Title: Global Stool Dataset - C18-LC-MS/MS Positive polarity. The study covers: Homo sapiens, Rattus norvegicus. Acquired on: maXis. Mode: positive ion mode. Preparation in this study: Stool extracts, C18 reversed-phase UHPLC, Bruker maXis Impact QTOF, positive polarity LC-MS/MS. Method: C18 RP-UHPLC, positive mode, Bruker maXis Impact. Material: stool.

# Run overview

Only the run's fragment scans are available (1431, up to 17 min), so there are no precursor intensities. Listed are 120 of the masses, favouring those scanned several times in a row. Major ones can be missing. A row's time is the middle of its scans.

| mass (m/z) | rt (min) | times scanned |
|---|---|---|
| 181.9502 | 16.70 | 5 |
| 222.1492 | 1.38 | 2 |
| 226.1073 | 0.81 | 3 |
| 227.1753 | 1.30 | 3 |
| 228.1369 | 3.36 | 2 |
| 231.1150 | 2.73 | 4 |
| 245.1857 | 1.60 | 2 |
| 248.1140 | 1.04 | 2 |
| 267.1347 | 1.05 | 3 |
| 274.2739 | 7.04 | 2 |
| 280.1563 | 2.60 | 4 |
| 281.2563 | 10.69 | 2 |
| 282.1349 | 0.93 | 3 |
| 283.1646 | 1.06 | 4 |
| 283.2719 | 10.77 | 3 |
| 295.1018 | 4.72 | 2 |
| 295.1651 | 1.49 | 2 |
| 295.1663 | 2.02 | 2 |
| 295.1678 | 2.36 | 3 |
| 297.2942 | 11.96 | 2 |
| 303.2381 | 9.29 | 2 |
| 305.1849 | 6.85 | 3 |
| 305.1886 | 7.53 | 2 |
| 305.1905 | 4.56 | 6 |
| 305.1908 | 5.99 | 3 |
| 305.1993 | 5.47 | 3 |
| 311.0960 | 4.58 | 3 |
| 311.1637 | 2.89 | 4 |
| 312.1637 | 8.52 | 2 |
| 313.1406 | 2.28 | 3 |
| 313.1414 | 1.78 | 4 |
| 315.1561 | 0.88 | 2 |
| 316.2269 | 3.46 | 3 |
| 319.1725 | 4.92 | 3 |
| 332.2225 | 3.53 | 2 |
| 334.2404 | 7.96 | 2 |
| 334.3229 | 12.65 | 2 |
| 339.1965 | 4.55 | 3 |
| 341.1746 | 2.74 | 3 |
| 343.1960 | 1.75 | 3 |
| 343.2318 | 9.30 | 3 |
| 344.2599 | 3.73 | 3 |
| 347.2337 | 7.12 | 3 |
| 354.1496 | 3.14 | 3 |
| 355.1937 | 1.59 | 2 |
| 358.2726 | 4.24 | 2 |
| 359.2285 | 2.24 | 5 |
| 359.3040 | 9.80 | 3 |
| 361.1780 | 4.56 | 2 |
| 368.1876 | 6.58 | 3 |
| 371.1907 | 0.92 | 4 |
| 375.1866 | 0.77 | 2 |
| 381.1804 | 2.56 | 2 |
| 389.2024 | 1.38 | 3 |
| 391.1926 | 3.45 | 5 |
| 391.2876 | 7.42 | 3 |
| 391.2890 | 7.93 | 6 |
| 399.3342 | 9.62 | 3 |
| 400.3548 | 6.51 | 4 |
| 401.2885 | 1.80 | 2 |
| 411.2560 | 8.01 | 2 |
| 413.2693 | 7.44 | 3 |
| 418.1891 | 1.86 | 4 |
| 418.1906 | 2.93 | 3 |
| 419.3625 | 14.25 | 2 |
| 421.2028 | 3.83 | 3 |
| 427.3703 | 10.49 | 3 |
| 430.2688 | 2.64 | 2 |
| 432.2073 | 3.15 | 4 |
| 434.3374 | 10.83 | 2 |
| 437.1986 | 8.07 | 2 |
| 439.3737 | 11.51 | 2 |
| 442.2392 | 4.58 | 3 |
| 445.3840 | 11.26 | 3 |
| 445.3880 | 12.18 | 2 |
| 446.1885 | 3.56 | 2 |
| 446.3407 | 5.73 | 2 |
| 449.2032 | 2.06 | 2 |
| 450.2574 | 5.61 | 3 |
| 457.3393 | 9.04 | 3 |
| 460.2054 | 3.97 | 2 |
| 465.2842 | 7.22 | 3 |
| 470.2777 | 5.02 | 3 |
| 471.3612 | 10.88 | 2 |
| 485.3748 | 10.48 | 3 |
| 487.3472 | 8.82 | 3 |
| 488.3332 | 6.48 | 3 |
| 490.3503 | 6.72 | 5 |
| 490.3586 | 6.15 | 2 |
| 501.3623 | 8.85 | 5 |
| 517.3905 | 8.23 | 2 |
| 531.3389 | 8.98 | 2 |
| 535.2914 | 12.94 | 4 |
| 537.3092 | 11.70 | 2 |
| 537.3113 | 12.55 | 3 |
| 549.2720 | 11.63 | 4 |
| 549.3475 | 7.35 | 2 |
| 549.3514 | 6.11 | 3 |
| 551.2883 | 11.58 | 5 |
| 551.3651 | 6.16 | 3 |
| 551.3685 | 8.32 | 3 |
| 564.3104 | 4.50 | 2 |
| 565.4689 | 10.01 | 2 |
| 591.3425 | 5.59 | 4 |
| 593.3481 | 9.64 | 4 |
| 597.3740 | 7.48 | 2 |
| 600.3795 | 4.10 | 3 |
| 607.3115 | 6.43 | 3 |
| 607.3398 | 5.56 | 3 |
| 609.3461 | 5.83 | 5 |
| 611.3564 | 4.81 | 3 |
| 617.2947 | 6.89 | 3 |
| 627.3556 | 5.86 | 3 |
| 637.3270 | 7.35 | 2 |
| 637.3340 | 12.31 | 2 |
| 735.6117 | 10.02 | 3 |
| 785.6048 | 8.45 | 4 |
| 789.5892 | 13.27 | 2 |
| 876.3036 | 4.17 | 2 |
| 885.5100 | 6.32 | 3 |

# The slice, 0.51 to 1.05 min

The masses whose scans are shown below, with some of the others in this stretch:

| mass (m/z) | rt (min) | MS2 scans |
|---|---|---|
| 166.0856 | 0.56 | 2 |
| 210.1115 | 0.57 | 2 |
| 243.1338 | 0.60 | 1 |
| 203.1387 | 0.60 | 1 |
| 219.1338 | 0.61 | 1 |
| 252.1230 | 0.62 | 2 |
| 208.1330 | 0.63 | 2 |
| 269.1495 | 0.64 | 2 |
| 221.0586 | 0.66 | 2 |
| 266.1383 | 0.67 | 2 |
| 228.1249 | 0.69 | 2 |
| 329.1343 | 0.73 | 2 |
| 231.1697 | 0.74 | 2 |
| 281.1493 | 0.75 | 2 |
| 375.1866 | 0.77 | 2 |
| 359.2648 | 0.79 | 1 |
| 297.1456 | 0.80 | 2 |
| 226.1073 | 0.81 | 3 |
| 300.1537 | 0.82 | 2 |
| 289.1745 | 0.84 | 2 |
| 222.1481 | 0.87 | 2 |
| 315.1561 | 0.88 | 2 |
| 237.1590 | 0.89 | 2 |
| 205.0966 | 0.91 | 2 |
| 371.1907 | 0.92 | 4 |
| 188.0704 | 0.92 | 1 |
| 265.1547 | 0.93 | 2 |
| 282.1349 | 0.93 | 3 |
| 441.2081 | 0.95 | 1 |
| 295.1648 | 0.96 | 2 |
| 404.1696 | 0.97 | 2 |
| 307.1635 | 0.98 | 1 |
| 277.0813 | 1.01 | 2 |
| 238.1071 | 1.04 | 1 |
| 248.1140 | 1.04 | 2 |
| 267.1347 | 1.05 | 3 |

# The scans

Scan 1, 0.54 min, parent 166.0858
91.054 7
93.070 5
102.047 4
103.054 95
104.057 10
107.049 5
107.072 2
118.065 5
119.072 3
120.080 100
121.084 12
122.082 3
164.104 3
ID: [M+H]+ of Phenylalanine (C9H11NO2); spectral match. c1cccc(CC(N)C(=O)O)c1.
Peak assignments: m/z 120.080 C8H10N+ phenylalanine immonium; m/z 118.065 C8H8N+ (loss of CH4O2); m/z 107.049 C7H7O+ (loss of C2H5NO); m/z 103.054 C8H7+ (loss of CH5NO2); m/z 93.070 C7H9+ (piece *Cc1ccccc1); m/z 91.054 C7H7+ benzyl/tropylium

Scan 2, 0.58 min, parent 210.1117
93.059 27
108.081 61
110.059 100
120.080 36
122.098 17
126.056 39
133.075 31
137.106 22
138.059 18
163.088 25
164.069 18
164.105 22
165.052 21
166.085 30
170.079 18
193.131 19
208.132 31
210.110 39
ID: Likely formula C11H15NO3 ([M+H]+, ion C11H16NO3+).

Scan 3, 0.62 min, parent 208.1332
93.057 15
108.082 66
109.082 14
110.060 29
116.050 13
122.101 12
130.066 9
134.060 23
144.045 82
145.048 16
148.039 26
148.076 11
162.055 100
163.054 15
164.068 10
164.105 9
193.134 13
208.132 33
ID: The ion is C12H18NO2+. Some main peaks are unassigned, so the spectrum may be mixed.

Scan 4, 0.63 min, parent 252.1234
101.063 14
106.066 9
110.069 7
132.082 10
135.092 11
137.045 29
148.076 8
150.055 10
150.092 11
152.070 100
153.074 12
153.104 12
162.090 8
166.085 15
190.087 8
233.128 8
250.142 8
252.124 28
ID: Likely formula C13H17NO4 ([M+H]+, ion C13H18NO4+). Estimated probability 0.80.
Possible structures for C13H17NO4 [M+H]+ (probability): Boc-Phg-OH, CC(C)(C)OC(=O)NC(C(=O)O)c1ccccc1 (0.11); not listed (0.89)
Peak assignments: m/z 252.124 precursor; m/z 190.087 C11H12NO2+ (loss of C2H6O2); m/z 166.085 C9H12NO2+ (loss of C4H6O2); m/z 162.090 C10H12NO+ (loss of C3H6O3); m/z 152.070 C8H10NO2+; m/z 150.092 C9H12NO+; m/z 150.055 C8H8NO2+; m/z 148.076 C9H10NO+; m/z 106.066 C7H8N+

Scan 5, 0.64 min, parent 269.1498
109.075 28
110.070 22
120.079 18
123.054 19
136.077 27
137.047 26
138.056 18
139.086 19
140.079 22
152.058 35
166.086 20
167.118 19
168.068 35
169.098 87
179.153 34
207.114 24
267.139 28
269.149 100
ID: Appears at about the same time as scan 4, and the two masses fit one molecule, C13H17NO4, as [M+H]+ there and [M+NH4]+ here. That would make the ion C13H21N2O4+.
Peak assignments: m/z 269.149 precursor; m/z 179.153 C11H19N2+ (loss of C2H2O4); m/z 169.098 C8H13N2O2+; m/z 167.118 C9H15N2O+; m/z 166.086 C9H12NO2+; m/z 139.086 C7H11N2O+; m/z 123.054 C6H7N2O+; m/z 120.079 C8H10N+; m/z 109.075 C6H9N2+

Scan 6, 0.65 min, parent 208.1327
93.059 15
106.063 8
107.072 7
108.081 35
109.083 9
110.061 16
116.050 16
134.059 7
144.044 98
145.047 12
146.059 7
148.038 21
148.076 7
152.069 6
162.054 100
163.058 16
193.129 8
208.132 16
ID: The ion is C12H18NO2+. Some main peaks are unassigned, so the spectrum may be mixed.

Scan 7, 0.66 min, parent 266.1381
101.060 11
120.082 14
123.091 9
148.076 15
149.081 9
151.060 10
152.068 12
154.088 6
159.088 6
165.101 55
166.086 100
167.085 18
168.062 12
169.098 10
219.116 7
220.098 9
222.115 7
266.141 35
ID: Best ion formula, uncertain: C14H20NO4+. Estimated probability 0.80.
Peak assignments: m/z 266.141 precursor; m/z 167.085 C13H11+; m/z 166.086 C9H12NO2+; m/z 149.081 C6H13O4+; m/z 148.076 C9H10NO+; m/z 120.082 C8H10N+; m/z 101.060 C5H9O2+

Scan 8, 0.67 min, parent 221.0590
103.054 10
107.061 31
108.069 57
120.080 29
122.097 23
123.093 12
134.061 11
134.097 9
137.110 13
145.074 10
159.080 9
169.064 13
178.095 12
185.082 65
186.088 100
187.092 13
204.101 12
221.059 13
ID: Likely formula C10H9ClN4 ([M+H]+, ion C10H10ClN4+). Estimated probability 0.76.
Peak assignments: m/z 221.059 precursor; m/z 185.082 C10H9N4+ (loss of HCl); m/z 145.074 C9H9N2+ (loss of CHClN2); m/z 120.080 C8H10N+; m/z 107.061 C6H7N2+; m/z 103.054 C8H7+

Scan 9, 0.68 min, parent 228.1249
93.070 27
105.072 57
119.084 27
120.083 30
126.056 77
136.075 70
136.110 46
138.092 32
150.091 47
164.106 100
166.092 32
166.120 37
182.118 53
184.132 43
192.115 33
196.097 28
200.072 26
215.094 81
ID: Best ion formula, uncertain: C11H18NO4+. This scan alone may not settle the call.

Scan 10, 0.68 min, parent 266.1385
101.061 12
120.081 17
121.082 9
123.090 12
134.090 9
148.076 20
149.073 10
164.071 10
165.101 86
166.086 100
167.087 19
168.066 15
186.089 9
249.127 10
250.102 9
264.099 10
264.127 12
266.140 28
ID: Best ion formula, uncertain: C14H20NO4+. Estimated probability 0.84.
Peak assignments: m/z 266.140 precursor; m/z 186.089 C12H12NO+; m/z 168.066 C8H10NO3+ (loss of C6H10O); m/z 166.086 C9H12NO2+; m/z 164.071 C9H10NO2+; m/z 148.076 C9H10NO+; m/z 120.081 C8H10N+; m/z 101.061 C5H9O2+

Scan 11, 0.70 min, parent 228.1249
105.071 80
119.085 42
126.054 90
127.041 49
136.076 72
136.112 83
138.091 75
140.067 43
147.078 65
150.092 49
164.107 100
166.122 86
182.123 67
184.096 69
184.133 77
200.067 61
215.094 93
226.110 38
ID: Best ion formula, uncertain: C11H18NO4+. This scan alone may not settle the call.

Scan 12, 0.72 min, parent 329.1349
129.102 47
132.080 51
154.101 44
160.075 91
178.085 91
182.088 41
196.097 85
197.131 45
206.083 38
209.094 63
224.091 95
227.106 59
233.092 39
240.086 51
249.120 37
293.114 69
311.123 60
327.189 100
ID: Best ion formula, uncertain: C14H21N2O7+. This scan alone may not settle the call. Estimated probability 0.81.
Peak assignments: m/z 311.123 C14H19N2O6+ (loss of H2O); m/z 293.114 C14H17N2O5+ (loss of 2 H2O); m/z 240.086 C11H14NO5+ (loss of C3H7NO2); m/z 233.092 C12H13N2O3+; m/z 224.091 C11H14NO4+; m/z 196.097 C10H14NO3+; m/z 178.085 C10H12NO2+; m/z 160.075 C10H10NO+; m/z 132.080 C9H10N+; m/z 129.102 C6H13N2O+

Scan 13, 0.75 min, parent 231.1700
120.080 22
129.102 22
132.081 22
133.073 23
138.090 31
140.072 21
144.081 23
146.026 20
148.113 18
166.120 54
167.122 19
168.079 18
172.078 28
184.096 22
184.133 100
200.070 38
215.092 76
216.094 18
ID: Best ion formula, uncertain: C11H23N2O3+. This scan alone may not settle the call. Some main peaks are unassigned, so the spectrum may be mixed.

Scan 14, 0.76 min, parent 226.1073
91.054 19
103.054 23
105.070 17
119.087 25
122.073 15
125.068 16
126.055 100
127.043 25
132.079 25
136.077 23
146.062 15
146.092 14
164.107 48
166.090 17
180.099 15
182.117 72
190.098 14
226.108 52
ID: Likely formula C11H15NO4 ([M+H]+, ion C11H16NO4+). Estimated probability 0.71.
Peak assignments: m/z 226.108 precursor; m/z 182.117 C10H16NO2+ (loss of CO2); m/z 164.107 C10H14NO+ (loss of CH2O3); m/z 132.079 C9H10N+ (loss of C2H6O4); m/z 126.055 C6H8NO2+; m/z 105.070 C8H9+; m/z 103.054 C8H7+; m/z 91.054 C7H7+

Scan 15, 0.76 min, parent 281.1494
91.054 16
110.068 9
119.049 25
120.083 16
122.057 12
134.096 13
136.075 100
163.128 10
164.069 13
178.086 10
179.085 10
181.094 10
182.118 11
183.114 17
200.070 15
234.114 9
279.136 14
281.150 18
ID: Likely formula C14H20N2O4 ([M+H]+, ion C14H21N2O4+). Estimated probability 0.81.
Peak assignments: m/z 281.150 precursor; m/z 200.070 C12H10NO2+; m/z 183.114 C9H15N2O2+ (loss of C5H6O2); m/z 182.118 C10H16NO2+ (loss of C4H5NO2); m/z 178.086 C10H12NO2+; m/z 164.069 C9H10NO2+; m/z 136.075 C8H10NO+; m/z 134.096 C9H12N+; m/z 119.049 C8H7O+; m/z 91.054 C7H7+

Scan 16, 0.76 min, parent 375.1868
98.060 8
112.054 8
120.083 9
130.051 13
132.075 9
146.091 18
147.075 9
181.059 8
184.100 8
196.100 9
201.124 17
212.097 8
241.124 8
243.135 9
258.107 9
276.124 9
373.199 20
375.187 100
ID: Likely formula C15H26N4O7 ([M+H]+, ion C15H27N4O7+). This scan alone may not settle the call. Estimated probability 0.88.
Possible structures for C15H26N4O7 [M+H]+ (probability): Asn-Glu-Leu, CC(C)CC(NC(=O)C(CCC(=O)O)NC(=O)C(N)CC(N)=O)C(=O)O (0.11); Asn-Glu-Ile, CCC(C)C(NC(=O)C(CCC(=O)O)NC(=O)C(N)CC(N)=O)C(=O)O (0.07); not listed (0.82)
Peak assignments: m/z 375.187 precursor; m/z 258.107 C10H16N3O5+; m/z 201.124 C9H17N2O3+; m/z 181.059 C8H9N2O3+; m/z 147.075 C5H11N2O3+; m/z 146.091 C5H12N3O2+; m/z 132.075 C4H10N3O2+; m/z 130.051 C5H8NO3+; m/z 98.060 C5H8NO+

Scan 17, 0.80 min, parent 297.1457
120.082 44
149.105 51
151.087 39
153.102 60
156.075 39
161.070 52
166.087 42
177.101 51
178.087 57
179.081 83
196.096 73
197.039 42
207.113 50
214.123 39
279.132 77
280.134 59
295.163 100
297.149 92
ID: Neutral losses: C6H10O4 to 151.087. By mass alone: 120.082 C8H10N+. Often a marker: 120.082 (phenylalanine immonium); isomers are possible. No confident formula. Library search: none.

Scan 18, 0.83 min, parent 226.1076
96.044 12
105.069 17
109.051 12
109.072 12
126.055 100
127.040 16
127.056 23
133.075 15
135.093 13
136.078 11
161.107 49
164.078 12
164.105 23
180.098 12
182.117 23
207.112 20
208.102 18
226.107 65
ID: Likely formula C11H15NO4 ([M+H]+, ion C11H16NO4+).

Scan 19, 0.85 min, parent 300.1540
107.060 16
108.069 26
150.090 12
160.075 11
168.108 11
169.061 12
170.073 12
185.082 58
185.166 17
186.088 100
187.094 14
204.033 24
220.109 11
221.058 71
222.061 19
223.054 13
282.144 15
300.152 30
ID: Neutral losses: H2O to 282.144. No confident formula. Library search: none.

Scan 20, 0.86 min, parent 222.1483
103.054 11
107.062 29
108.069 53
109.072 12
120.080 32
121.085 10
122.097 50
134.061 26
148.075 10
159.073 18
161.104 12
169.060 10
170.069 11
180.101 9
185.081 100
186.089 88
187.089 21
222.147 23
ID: Best ion formula, uncertain: C13H20NO2+. This spectrum alone may not be enough to confirm it. Some main peaks are unassigned, so the spectrum may be mixed.

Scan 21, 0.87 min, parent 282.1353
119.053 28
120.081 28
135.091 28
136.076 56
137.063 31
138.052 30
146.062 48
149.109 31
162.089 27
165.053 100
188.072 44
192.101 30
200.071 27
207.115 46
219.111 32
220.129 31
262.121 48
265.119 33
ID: Best ion formula, uncertain: C14H20NO5+. This scan alone may not settle the call.

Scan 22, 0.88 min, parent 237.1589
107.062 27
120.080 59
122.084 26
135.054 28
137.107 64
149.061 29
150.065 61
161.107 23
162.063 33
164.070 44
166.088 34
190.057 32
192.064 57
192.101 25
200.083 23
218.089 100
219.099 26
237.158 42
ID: Best ion formula, uncertain: C13H21N2O2+. This scan alone may not settle the call. Some main peaks are unassigned, so the spectrum may be mixed.

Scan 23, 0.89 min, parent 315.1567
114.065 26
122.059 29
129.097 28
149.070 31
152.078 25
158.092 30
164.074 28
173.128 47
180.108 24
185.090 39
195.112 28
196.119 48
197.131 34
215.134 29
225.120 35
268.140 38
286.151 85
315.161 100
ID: By mass alone: 114.065 C4H8N3O+. No confident formula. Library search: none.

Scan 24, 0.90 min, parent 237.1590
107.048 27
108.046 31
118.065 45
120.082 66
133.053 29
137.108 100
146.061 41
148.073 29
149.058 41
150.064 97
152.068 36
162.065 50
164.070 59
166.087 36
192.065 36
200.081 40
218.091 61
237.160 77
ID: Best ion formula, uncertain: C13H21N2O2+. This scan alone may not settle the call. Some main peaks are unassigned, so the spectrum may be mixed.

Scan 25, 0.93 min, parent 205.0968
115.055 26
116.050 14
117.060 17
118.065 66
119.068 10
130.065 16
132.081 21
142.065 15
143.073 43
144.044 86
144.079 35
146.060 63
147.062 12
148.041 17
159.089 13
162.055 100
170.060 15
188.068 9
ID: [M+H]+ of C11H12N2O2; best candidate, uncertain: Tryptophan, NC(Cc1c[nH]c2ccccc12)C(=O)O. Estimated probability 0.66.
Possible structures for C11H12N2O2 [M+H]+ (probability): Tryptophan, NC(Cc1c[nH]c2ccccc12)C(=O)O (0.66); not listed (0.34)
Peak assignments: m/z 170.060 C11H8NO+ (loss of H2O + NH3); m/z 162.055 C9H8NO2+ (loss of C2H5N); m/z 146.060 C9H8NO+ (loss of C2H5NO); m/z 144.079 C10H10N+ (loss of CH3NO2); m/z 144.044 C9H6NO+ (loss of C2H7NO); m/z 142.065 C10H8N+ (loss of CH5NO2); m/z 132.081 C9H10N+ (loss of C2H3NO2); m/z 130.065 C9H8N+ (loss of C2H5NO2); m/z 118.065 C8H8N+ (loss of C3H5NO2); m/z 116.050 C8H6N+ (loss of C3H7NO2); m/z 115.055 C9H7+ (loss of C2H6N2O2)

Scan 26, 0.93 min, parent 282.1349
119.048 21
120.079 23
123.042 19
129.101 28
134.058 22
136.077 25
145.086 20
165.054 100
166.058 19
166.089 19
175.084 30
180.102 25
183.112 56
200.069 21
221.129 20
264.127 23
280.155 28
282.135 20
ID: Best ion formula, uncertain: C14H20NO5+. This scan alone may not settle the call.

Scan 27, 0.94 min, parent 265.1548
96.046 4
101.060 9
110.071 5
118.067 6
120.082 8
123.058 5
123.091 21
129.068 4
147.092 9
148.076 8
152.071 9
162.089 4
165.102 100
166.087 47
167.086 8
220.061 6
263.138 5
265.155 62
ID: Best ion formula, uncertain: C14H21N2O3+. Estimated probability 0.59.
Peak assignments: m/z 265.155 precursor; m/z 167.086 C13H11+; m/z 166.087 C9H12NO2+ (loss of C5H9NO); m/z 165.102 C9H13N2O+; m/z 152.071 C8H10NO2+; m/z 148.076 C9H10NO+; m/z 147.092 C9H11N2+; m/z 123.091 C7H11N2+; m/z 101.060 C5H9O2+

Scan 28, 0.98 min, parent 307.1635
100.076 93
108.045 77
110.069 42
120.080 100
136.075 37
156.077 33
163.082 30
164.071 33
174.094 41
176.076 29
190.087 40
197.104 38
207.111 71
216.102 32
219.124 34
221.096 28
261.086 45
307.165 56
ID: Candidate ion formulas, none certain: C16H23N2O4+ 0.23. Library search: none.

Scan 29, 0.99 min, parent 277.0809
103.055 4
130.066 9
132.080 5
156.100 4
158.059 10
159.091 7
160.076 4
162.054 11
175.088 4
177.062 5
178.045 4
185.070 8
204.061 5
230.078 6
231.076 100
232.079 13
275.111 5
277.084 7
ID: Likely formula C13H12N2O5 ([M+H]+, ion C13H13N2O5+). Estimated probability 0.83.
Peak assignments: m/z 277.084 precursor; m/z 231.076 C12H11N2O3+ (loss of CH2O2); m/z 185.070 C11H9N2O+ (loss of C2H4O4); m/z 162.054 C9H8NO2+; m/z 160.076 C10H10NO+; m/z 159.091 C10H11N2+; m/z 158.059 C10H8NO+; m/z 132.080 C9H10N+; m/z 130.066 C9H8N+

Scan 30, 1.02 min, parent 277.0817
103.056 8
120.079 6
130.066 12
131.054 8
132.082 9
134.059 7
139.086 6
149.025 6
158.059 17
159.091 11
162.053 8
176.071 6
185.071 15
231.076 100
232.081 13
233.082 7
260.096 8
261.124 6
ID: Likely formula C13H12N2O5 ([M+H]+, ion C13H13N2O5+). Estimated probability 0.79.
Peak assignments: m/z 231.076 C12H11N2O3+ (loss of CH2O2); m/z 185.071 C11H9N2O+ (loss of C2H4O4); m/z 176.071 C10H10NO2+; m/z 162.053 C9H8NO2+; m/z 159.091 C10H11N2+; m/z 158.059 C10H8NO+; m/z 134.059 C8H8NO+; m/z 132.082 C9H10N+; m/z 130.066 C9H8N+; m/z 120.079 C8H10N+

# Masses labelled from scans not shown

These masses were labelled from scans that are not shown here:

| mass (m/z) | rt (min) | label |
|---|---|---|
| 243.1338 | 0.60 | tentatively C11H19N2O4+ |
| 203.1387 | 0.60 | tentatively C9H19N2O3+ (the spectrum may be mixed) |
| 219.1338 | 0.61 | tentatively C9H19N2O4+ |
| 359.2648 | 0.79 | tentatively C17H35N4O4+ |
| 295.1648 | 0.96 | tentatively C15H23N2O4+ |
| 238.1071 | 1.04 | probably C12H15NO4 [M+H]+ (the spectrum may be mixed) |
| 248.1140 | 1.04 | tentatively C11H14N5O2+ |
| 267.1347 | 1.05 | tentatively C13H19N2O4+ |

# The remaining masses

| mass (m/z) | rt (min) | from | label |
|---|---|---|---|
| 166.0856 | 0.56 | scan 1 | putatively Phenylalanine, C9H11NO2 [M+H]+ |
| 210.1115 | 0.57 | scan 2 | probably C11H15NO3 [M+H]+ |
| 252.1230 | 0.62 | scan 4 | probably C13H17NO4 [M+H]+ |
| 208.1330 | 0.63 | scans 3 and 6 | probably C12H18NO2+ (the spectrum may be mixed) |
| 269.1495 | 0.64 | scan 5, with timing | probably [M+NH4]+ of the molecule that gives 252.1230 (C13H17NO4) |
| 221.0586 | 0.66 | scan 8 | probably C10H9ClN4 [M+H]+ |
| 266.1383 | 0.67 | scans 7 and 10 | tentatively C14H20NO4+ |
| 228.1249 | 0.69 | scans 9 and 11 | tentatively C11H18NO4+ |
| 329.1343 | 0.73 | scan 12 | tentatively C14H21N2O7+ |
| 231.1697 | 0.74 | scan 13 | tentatively C11H23N2O3+ (the spectrum may be mixed) |
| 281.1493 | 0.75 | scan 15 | probably C14H20N2O4 [M+H]+ |
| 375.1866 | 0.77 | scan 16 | probably C15H26N4O7 [M+H]+ |
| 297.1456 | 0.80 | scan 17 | unknown |
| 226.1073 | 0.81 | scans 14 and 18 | probably C11H15NO4 [M+H]+ |
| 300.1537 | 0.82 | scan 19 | unknown |
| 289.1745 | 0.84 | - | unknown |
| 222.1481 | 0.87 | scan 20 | tentatively C13H20NO2+ (the spectrum may be mixed) |
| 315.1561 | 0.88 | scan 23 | unknown |
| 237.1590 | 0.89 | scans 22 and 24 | tentatively C13H21N2O2+ (the spectrum may be mixed) |
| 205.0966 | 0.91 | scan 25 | tentatively Tryptophan, C11H12N2O2 [M+H]+ |
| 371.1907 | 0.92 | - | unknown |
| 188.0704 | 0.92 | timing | probably [M+H-NH3]+ of the molecule that gives 205.0966 (tentatively Tryptophan) |
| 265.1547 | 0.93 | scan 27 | tentatively C14H21N2O3+ |
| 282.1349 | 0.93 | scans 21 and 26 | tentatively C14H20NO5+ |
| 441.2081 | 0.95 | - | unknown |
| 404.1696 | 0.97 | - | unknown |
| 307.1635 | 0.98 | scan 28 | unknown |
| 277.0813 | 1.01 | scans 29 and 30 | probably C13H12N2O5 [M+H]+ |

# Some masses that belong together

- At 0.62 min, 2 masses probably come from one molecule, C13H17NO4: 252.1230 [M+H]+ and 269.1495 [M+NH4]+.
- At 0.91 min, 2 masses probably come from one molecule, tentatively Tryptophan (C11H12N2O2): 205.0966 [M+H]+ and 188.0704 [M+H-NH3]+.